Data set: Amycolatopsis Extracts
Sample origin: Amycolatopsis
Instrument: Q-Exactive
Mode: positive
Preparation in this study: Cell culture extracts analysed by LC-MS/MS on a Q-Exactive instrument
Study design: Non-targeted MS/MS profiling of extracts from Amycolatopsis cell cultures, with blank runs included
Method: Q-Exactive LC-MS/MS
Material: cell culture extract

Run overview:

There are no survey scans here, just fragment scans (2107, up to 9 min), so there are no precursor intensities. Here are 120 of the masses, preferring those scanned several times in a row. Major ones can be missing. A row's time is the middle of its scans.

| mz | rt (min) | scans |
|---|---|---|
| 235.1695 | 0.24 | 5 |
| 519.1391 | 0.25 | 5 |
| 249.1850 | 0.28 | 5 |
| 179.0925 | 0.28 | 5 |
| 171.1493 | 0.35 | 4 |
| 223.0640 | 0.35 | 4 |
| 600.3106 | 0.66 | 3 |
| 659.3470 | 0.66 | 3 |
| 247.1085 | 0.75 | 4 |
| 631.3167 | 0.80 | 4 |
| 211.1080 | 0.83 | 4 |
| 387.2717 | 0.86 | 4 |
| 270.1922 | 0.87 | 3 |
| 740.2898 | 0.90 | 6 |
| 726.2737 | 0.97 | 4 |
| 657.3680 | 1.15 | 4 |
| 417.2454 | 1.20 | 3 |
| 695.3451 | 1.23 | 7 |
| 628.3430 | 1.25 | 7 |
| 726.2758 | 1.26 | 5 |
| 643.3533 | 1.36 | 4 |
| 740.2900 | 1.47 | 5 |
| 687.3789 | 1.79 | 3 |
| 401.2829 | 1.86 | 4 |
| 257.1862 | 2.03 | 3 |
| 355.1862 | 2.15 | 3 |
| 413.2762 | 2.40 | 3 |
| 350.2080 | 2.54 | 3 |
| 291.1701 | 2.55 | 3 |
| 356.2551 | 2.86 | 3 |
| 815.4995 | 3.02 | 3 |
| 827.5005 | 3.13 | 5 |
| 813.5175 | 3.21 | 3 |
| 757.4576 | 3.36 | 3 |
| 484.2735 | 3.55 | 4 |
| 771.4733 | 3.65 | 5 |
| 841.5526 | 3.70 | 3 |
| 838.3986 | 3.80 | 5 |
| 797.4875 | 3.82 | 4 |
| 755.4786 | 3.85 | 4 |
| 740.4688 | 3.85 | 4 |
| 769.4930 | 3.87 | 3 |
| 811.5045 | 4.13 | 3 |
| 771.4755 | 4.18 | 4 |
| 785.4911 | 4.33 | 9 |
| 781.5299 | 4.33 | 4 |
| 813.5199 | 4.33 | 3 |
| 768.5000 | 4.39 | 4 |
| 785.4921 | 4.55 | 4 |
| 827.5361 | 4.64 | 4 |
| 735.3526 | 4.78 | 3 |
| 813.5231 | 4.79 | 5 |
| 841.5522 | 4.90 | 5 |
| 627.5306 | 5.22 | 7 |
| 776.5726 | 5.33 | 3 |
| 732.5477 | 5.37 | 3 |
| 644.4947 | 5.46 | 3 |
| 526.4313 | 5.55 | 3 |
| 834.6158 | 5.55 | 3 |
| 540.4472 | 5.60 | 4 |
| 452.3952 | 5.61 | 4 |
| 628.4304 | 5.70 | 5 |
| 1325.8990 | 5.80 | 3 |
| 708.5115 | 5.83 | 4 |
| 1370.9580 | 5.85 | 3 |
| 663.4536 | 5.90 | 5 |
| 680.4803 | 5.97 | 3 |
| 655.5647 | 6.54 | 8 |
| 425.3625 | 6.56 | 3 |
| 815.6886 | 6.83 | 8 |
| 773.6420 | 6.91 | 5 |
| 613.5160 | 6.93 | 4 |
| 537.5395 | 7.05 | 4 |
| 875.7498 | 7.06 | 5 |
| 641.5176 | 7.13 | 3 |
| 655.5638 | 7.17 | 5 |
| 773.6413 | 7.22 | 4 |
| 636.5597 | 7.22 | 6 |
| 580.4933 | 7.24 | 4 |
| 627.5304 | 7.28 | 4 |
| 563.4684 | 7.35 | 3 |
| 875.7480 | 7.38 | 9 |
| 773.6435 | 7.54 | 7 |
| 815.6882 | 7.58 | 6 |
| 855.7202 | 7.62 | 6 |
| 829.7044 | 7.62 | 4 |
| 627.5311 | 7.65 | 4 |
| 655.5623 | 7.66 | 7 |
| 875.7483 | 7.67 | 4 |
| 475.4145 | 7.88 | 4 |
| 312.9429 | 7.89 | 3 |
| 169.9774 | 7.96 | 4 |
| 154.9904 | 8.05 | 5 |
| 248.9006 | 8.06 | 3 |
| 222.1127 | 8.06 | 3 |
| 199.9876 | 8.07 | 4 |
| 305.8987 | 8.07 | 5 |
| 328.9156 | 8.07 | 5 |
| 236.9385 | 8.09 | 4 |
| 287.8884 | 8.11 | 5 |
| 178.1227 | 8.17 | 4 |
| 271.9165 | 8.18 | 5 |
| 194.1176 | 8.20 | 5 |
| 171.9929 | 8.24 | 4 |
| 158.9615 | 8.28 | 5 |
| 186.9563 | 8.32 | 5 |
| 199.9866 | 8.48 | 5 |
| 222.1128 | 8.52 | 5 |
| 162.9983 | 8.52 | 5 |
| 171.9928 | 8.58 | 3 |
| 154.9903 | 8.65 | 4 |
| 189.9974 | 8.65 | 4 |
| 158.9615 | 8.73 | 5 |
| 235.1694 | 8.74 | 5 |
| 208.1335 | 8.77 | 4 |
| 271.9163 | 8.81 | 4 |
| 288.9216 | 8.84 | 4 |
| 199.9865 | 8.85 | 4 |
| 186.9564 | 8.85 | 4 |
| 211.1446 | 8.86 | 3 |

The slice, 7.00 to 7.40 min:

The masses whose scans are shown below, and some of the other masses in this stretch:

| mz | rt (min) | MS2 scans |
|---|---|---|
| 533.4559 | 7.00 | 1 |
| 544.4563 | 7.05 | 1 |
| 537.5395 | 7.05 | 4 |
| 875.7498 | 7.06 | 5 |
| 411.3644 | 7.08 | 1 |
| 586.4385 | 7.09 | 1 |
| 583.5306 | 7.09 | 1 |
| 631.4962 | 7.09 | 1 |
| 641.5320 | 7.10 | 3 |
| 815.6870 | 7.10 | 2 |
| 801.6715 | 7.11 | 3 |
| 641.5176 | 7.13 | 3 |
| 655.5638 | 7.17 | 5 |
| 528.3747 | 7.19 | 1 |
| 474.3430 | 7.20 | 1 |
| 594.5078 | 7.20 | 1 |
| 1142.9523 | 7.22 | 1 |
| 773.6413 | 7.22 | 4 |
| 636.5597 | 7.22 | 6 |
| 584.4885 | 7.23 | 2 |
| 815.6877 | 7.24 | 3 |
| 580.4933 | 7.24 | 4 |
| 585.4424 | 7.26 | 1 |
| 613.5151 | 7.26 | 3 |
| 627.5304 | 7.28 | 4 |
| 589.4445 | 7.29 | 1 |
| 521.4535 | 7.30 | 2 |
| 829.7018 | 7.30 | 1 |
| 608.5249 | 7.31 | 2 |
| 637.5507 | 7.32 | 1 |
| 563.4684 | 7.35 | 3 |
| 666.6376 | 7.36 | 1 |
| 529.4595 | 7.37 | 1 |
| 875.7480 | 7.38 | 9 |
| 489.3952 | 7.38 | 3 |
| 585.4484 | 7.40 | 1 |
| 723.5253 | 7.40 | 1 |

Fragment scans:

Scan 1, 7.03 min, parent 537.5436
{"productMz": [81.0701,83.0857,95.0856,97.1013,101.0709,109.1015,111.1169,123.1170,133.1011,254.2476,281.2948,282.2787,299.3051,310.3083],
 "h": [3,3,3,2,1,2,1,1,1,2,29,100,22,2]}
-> Candidate ion formulas, none certain: C33H69N4O+, score 0.17. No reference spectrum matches.

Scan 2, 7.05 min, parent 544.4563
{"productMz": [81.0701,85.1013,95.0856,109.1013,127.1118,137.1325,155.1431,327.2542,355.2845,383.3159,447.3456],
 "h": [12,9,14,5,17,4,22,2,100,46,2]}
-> Ion C31H62NO6+, likely [M+NH4]+ of C31H58O6; structure open. (p = 0.97). Class: Glycerolipids.
Assigned peaks:
- 81.0701 C6H9+
- 85.1013 C6H13+
- 95.0856 C7H11+
- 109.1013 C8H13+
- 127.1118 C8H15O+
- 155.1431 C10H19O+
- 355.2845 C21H39O4+
- 383.3159 C23H43O4+

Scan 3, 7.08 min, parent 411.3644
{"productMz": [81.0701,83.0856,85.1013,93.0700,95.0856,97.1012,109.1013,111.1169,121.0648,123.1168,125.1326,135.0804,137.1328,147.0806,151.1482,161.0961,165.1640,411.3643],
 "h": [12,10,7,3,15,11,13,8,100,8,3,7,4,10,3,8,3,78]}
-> Composition C29H47O+; not identified further. (p = 1.00).
Candidates for C29H46O [M+H]+, with the chance of each:
- stigmast-1,4-dien-3-one, CCC(CCC(C)C1CCC2C3CCC4=CC(=O)C=CC4(C)C3CCC12C)C(C)C, p=40%
- 5DFB5B8A-B23B-476A-A16D-E3081D5A7195, CCC(CCC(C)C1CCC2C3CCC4=CC=CC(=O)C4(C)C3CCC12C)C(C)C, p=4%
- other, p=56%
Assigned peaks:
- 81.0701 C6H9+
- 83.0856 C6H11+
- 85.1013 C6H13+
- 95.0856 C7H11+
- 97.1012 C7H13+
- 109.1013 C8H13+
- 111.1169 C8H15+
- 121.0648 C8H9O+
- 123.1168 C9H15+
- 135.0804 C9H11O+
- 147.0806 C10H11O+
- 161.0961 C11H13O+
- 411.3643 C29H47O+ (precursor)

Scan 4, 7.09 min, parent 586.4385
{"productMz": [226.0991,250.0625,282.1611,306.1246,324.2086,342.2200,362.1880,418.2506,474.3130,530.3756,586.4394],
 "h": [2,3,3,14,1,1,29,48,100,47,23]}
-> Ion C36H61NO3P+, likely [M+H]+ of C36H60NO3P; structure open. (p = 0.82). Class: Benzene and substituted derivatives.
Candidates for C36H60NO3P [M+H]+, with the chance of each:
- CCCCN(CCCC)P(=O)(Oc1ccc(C(C)(C)C)cc1C(C)(C)C)Oc1ccc(C(C)(C)C)cc1C(C)(C)C (in silico), p=11%
- CC(C)(C)c1cc(C(C)(C)C)c(OP(N)(=O)Oc2c(C(C)(C)C)cc(C(C)(C)C)cc2C(C)(C)C)c(C(C)(C)C)c1 (in silico), p=3%
- other, p=86%
Assigned peaks:
- 306.1246 C16H21NO3P+
- 362.1880 C20H29NO3P+
- 418.2506 C24H37NO3P+
- 474.3130 C28H45NO3P+
- 530.3756 C32H53NO3P+ (C4H8 lost)
- 586.4394 C36H61NO3P+ (precursor)

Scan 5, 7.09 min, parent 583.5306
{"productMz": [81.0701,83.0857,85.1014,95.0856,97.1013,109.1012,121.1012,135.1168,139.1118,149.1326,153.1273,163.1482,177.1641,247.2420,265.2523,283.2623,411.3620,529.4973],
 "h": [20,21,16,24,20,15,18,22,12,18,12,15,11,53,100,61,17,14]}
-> Ion C36H71O5+, likely [M+H]+ of C36H70O5; structure open. (p = 0.93). Class: Fatty Acyls.
Candidates for C36H70O5 [M+H]+, with the chance of each:
- 12-(12-hydroxyoctadecanoyloxy)octadecanoic acid, CCCCCCC(O)CCCCCCCCCCC(=O)OC(CCCCCC)CCCCCCCCCCC(=O)O, p=17%
- 12-(7-hydroxyoctadecanoyloxy)octadecanoic acid, CCCCCCCCCCCC(O)CCCCCC(=O)OC(CCCCCC)CCCCCCCCCCC(=O)O, p=5%
- 8-hydroxyoctadecanoyl 8-hydroxyoctadecanoate, CCCCCCCCCCC(O)CCCCCCC(=O)OC(=O)CCCCCCC(O)CCCCCCCCCC, p=3%
- other, p=75%
Assigned peaks:
- 81.0701 C6H9+
- 83.0857 C6H11+
- 85.1014 C6H13+
- 95.0856 C7H11+
- 97.1013 C7H13+
- 109.1012 C8H13+
- 121.1012 C9H13+
- 135.1168 C10H15+
- 139.1118 C9H15O+
- 149.1326 C11H17+
- 153.1273 C10H17O+
- 163.1482 C12H19+
- 177.1641 C13H21+
- 247.2420 C18H31+
- 265.2523 C18H33O+
- 283.2623 C18H35O2+
- 529.4973 C36H65O2+ (3 H2O lost)

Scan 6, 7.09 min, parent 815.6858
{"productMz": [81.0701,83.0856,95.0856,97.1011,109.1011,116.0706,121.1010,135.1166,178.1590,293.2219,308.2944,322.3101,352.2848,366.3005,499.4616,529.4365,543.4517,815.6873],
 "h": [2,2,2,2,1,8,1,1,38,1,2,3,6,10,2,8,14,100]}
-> Low-mass fragments fit 116.0706 C5H10NO2+, 97.1011 C7H13+, 95.0856 C7H11+. No formula scored well. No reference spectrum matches.

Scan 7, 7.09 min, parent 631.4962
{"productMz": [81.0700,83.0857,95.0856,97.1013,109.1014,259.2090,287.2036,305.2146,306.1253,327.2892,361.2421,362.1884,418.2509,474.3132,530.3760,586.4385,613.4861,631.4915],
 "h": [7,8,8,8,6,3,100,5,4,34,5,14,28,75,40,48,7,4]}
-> Mass differences fit C2H7N to 586.4385. Low-mass fragments fit 109.1014 C8H13+, 97.1013 C7H13+, 95.0856 C7H11+, 83.0857 C6H11+, 81.0700 C6H9+. No formula scored well. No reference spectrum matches.

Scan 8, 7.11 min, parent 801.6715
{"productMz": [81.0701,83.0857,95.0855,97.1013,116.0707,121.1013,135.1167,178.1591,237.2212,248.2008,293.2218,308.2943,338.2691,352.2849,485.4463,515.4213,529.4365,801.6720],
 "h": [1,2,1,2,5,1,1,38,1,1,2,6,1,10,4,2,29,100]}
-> Low-mass fragments fit 116.0707 C5H10NO2+, 83.0857 C6H11+. No formula scored well. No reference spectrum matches.

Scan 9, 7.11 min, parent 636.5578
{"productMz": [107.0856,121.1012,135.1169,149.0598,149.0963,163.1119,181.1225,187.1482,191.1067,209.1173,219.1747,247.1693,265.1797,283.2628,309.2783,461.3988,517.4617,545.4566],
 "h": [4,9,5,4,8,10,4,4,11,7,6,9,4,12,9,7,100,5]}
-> Ion C39H74NO5+, likely [M+NH4]+ of C39H70O5; structure open. (p = 0.93).
Assigned peaks:
- 121.1012 C9H13+
- 135.1169 C10H15+
- 149.0598 C9H9O2+
- 149.0963 C10H13O+
- 163.1119 C11H15O+
- 191.1067 C12H15O2+
- 209.1173 C12H17O3+
- 219.1747 C15H23O+
- 247.1693 C16H23O2+
- 265.1797 C16H25O3+
- 283.2628 C18H35O2+
- 309.2783 C20H37O2+
- 461.3988 C30H53O3+
- 517.4617 C34H61O3+

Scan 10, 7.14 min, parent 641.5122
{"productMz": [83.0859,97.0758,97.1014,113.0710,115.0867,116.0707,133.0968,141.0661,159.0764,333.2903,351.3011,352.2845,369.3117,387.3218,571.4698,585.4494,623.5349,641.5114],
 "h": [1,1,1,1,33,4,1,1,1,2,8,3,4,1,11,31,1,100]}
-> Ion C39H70NaO5+, likely [M+Na]+ of C39H70O5; structure open. Another ion of the same compound would help confirm this. (p = 0.85).
Assigned peaks:
- 369.3117 C24H42NaO+
- 585.4494 C35H62NaO5+ (C4H8 lost)
- 641.5114 C39H70NaO5+ (precursor)

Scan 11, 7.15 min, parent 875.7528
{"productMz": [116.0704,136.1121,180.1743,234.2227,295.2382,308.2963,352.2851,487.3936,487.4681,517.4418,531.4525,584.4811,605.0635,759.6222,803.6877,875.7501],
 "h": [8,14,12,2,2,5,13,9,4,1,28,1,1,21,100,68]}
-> Low-mass fragments fit 136.1121 C9H14N+, 116.0704 C5H10NO2+. No formula scored well. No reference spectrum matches.

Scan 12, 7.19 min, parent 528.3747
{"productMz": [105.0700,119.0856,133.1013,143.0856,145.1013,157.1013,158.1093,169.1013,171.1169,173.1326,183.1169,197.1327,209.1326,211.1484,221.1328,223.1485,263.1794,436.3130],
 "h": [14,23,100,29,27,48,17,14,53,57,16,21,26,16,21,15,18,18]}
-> Candidate ion formulas, none certain: C25H54NO10+, score 0.54. Top candidate: [M+NH4]+ of C25H50O10. If C25H54NO10+: fragment formulas: 263.1794 C20H23+, 223.1485 C17H19+, 221.1328 C17H17+, 211.1484 C16H19+, 209.1326 C16H17+, 197.1327 C15H17+, 183.1169 C14H15+, 173.1326 C13H17+, 171.1169 C13H15+, 169.1013 C13H13+, 157.1013 C12H13+, 145.1013 C11H13+, 143.0856 C11H11+, 133.1013 C10H13+, 119.0856 C9H11+, 105.0700 C8H9+. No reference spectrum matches.

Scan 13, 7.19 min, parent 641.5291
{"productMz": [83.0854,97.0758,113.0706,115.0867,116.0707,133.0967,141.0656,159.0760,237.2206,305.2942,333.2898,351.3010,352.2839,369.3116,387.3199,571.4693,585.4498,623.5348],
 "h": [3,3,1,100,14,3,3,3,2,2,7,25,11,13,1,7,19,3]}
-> Low-mass fragments fit 116.0707 C5H10NO2+, 115.0867 C5H11N2O+. No formula scored well. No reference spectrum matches.

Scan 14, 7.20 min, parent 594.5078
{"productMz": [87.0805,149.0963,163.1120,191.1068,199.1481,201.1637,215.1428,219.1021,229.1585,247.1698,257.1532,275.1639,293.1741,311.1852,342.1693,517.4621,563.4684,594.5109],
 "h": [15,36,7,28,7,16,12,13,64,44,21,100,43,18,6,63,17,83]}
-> Ion C36H68NO5+, likely [M+NH4]+ of C36H64O5; structure open. (p = 0.81).
Assigned peaks:
- 87.0805 C5H11O+
- 149.0963 C10H13O+
- 163.1120 C11H15O+
- 191.1068 C12H15O2+
- 199.1481 C15H19+
- 201.1637 C15H21+
- 215.1428 C15H19O+
- 219.1021 C13H15O3+
- 229.1585 C16H21O+
- 247.1698 C16H23O2+
- 257.1532 C17H21O2+
- 275.1639 C17H23O3+
- 293.1741 C17H25O4+
- 311.1852 C17H27O5+
- 517.4621 C34H61O3+ (C2H7NO2 lost)
- 563.4684 C35H63O5+ (CH5N lost)
- 594.5109 C36H68NO5+ (precursor)

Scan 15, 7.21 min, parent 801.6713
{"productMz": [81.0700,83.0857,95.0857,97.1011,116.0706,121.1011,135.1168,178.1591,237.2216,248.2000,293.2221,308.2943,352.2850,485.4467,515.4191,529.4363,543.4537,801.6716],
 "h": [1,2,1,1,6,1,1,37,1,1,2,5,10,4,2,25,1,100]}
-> Low-mass fragments fit 116.0706 C5H10NO2+, 83.0857 C6H11+. No formula scored well. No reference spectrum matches.

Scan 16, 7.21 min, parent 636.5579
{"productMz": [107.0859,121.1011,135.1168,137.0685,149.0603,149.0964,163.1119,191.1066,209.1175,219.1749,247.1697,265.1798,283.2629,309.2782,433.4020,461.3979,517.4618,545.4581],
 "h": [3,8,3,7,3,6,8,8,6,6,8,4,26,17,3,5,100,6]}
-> Ion C39H74NO5+, likely [M+NH4]+ of C39H70O5; structure open. (p = 0.92).
Assigned peaks:
- 121.1011 C9H13+
- 149.0964 C10H13O+
- 163.1119 C11H15O+
- 191.1066 C12H15O2+
- 209.1175 C12H17O3+
- 219.1749 C15H23O+
- 247.1697 C16H23O2+
- 283.2629 C18H35O2+
- 309.2782 C20H37O2+
- 461.3979 C30H53O3+
- 517.4618 C34H61O3+

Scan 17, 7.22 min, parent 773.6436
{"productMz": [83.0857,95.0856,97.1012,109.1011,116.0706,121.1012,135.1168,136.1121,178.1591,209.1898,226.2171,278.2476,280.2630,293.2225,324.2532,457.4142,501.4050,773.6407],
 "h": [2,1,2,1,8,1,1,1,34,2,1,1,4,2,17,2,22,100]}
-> Low-mass fragments fit 116.0706 C5H10NO2+, 83.0857 C6H11+. No formula scored well. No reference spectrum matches.

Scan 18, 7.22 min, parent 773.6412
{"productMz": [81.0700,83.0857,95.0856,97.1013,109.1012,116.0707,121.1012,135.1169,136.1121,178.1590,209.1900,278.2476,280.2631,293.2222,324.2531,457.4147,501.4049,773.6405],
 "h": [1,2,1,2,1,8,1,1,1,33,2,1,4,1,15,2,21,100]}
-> Low-mass fragments fit 116.0707 C5H10NO2+, 83.0857 C6H11+. No formula scored well. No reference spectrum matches.

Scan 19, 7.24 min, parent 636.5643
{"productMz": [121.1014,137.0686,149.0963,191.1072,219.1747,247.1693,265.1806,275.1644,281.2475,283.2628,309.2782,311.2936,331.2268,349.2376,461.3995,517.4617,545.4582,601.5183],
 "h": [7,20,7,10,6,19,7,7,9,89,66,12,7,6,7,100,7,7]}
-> Low-mass fragments fit 149.0963 C10H13O+, 121.1014 C9H13+. No formula scored well. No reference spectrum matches.

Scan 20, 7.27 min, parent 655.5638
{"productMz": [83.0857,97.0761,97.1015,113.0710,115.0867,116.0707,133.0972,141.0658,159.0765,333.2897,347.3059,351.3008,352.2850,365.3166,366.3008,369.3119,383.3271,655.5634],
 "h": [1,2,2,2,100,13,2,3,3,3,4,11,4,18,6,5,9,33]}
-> Ion C38H75N2O6+, likely [M+H]+ of C38H74N2O6; structure open. (p = 0.98). Class: Carboxylic acids and derivatives.
Candidates for C38H74N2O6 [M+H]+, with the chance of each:
- CC(C)CCCCCCCCCCCC(CC(=O)NC(CCCN)C(=O)O)OC(=O)CC(O)CCCCCCCCCCC(C)C (in silico), p=9%
- CC(C)CCCCCCCCCCCC(O)CC(=O)NC(CCCNC(=O)CC(O)CCCCCCCCCCC(C)C)C(=O)O (in silico), p=3%
- other, p=88%
Assigned peaks:
- 115.0867 C5H11N2O+
- 116.0707 C5H10NO2+
- 347.3059 C22H39N2O+
- 351.3008 C21H39N2O2+
- 365.3166 C22H41N2O2+
- 366.3008 C22H40NO3+
- 369.3119 C21H41N2O3+
- 383.3271 C22H43N2O3+
- 655.5634 C38H75N2O6+ (precursor)

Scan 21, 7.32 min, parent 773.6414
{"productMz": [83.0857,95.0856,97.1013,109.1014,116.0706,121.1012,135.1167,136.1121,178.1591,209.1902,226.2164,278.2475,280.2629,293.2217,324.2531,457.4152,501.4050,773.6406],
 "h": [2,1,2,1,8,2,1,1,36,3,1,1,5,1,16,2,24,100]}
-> Low-mass fragments fit 116.0706 C5H10NO2+, 97.1013 C7H13+, 83.0857 C6H11+. No formula scored well. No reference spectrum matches.

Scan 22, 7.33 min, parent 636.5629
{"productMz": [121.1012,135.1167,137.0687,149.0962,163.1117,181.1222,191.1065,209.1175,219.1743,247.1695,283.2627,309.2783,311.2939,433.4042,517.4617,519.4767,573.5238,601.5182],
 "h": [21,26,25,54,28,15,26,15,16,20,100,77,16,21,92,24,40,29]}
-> Low-mass fragments fit 135.1167 C10H15+, 121.1012 C9H13+. No formula scored well. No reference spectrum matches.

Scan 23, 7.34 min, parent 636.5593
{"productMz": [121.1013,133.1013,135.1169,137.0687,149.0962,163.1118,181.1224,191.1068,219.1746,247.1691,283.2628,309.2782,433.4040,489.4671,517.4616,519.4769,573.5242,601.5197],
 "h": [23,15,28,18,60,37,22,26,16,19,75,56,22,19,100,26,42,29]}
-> Ion C39H74NO5+, likely [M+NH4]+ of C39H70O5; structure open. This scan alone may not settle the call. (p = 0.76).
Assigned peaks:
- 121.1013 C9H13+
- 133.1013 C10H13+
- 135.1169 C10H15+
- 149.0962 C10H13O+
- 163.1118 C11H15O+
- 181.1224 C11H17O2+
- 191.1068 C12H15O2+
- 219.1746 C15H23O+
- 247.1691 C16H23O2+
- 283.2628 C18H35O2+
- 309.2782 C20H37O2+
- 433.4040 C29H53O2+
- 489.4671 C33H61O2+
- 517.4616 C34H61O3+
- 519.4769 C34H63O3+
- 573.5242 C38H69O3+ (CH5NO2 lost)
- 601.5197 C39H69O4+ (H2O + NH3 lost)

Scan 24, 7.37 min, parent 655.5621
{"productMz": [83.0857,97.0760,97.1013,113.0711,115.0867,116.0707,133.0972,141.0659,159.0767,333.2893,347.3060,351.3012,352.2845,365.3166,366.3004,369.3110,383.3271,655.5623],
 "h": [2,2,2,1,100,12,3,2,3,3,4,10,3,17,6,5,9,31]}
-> Ion C38H75N2O6+, likely [M+H]+ of C38H74N2O6; structure open. (p = 0.98). Class: Carboxylic acids and derivatives.
Candidates for C38H74N2O6 [M+H]+, with the chance of each:
- CC(C)CCCCCCCCCCCC(CC(=O)NC(CCCN)C(=O)O)OC(=O)CC(O)CCCCCCCCCCC(C)C (in silico), p=9%
- CC(C)CCCCCCCCCCCC(O)CC(=O)NC(CCCNC(=O)CC(O)CCCCCCCCCCC(C)C)C(=O)O (in silico), p=3%
- other, p=88%
Assigned peaks:
- 115.0867 C5H11N2O+
- 116.0707 C5H10NO2+
- 347.3060 C22H39N2O+
- 351.3012 C21H39N2O2+
- 365.3166 C22H41N2O2+
- 366.3004 C22H40NO3+
- 369.3110 C21H41N2O3+
- 383.3271 C22H43N2O3+
- 655.5623 C38H75N2O6+ (precursor)

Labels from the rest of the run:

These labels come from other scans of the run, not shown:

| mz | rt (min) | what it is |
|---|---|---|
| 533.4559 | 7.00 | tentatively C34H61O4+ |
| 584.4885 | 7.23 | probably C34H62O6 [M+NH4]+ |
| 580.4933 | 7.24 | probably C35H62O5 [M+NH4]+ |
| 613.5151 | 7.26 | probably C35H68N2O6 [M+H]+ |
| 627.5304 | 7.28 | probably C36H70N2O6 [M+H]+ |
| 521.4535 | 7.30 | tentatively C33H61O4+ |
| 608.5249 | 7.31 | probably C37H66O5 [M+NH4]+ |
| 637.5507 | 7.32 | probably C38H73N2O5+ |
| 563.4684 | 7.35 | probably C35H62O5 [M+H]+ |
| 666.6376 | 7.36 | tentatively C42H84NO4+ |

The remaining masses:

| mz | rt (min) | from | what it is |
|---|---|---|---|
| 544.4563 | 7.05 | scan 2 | probably C31H58O6 [M+NH4]+ |
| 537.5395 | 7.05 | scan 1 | unlabelled |
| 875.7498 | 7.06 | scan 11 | unlabelled |
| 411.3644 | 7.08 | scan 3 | C29H47O+ |
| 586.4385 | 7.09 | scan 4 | probably C36H60NO3P [M+H]+ |
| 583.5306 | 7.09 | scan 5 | probably C36H70O5 [M+H]+ |
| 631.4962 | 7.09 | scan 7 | unlabelled |
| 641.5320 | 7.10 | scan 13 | unlabelled |
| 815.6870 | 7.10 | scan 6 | unlabelled |
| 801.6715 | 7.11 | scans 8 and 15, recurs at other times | unlabelled (perhaps background, or a peak's tail) |
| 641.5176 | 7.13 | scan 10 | probably C39H70O5 [M+Na]+ |
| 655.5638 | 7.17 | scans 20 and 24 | probably C38H74N2O6 [M+H]+ |
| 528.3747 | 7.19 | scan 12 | unlabelled |
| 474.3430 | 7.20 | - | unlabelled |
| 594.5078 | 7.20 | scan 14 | probably C36H64O5 [M+NH4]+ |
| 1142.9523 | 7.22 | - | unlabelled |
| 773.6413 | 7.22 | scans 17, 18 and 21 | unlabelled |
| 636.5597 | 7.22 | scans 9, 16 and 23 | probably C39H70O5 [M+NH4]+ |
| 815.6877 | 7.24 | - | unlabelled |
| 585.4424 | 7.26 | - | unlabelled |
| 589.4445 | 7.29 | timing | probably [M+Na]+ of the molecule that gives 584.4885 (C34H62O6) |
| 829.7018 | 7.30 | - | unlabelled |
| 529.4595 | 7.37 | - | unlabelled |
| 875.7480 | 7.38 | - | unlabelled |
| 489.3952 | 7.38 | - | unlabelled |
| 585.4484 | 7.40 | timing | probably [M+Na]+ of the molecule that gives 563.4684 (C35H62O5) |
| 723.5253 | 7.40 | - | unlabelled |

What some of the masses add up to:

- At 7.23 min, 2 masses probably come from one molecule, C34H62O6: 584.4885 [M+NH4]+ and 589.4445 [M+Na]+.
- At 7.35 min, 2 masses probably come from one molecule, C35H62O5: 563.4684 [M+H]+ and 585.4484 [M+Na]+.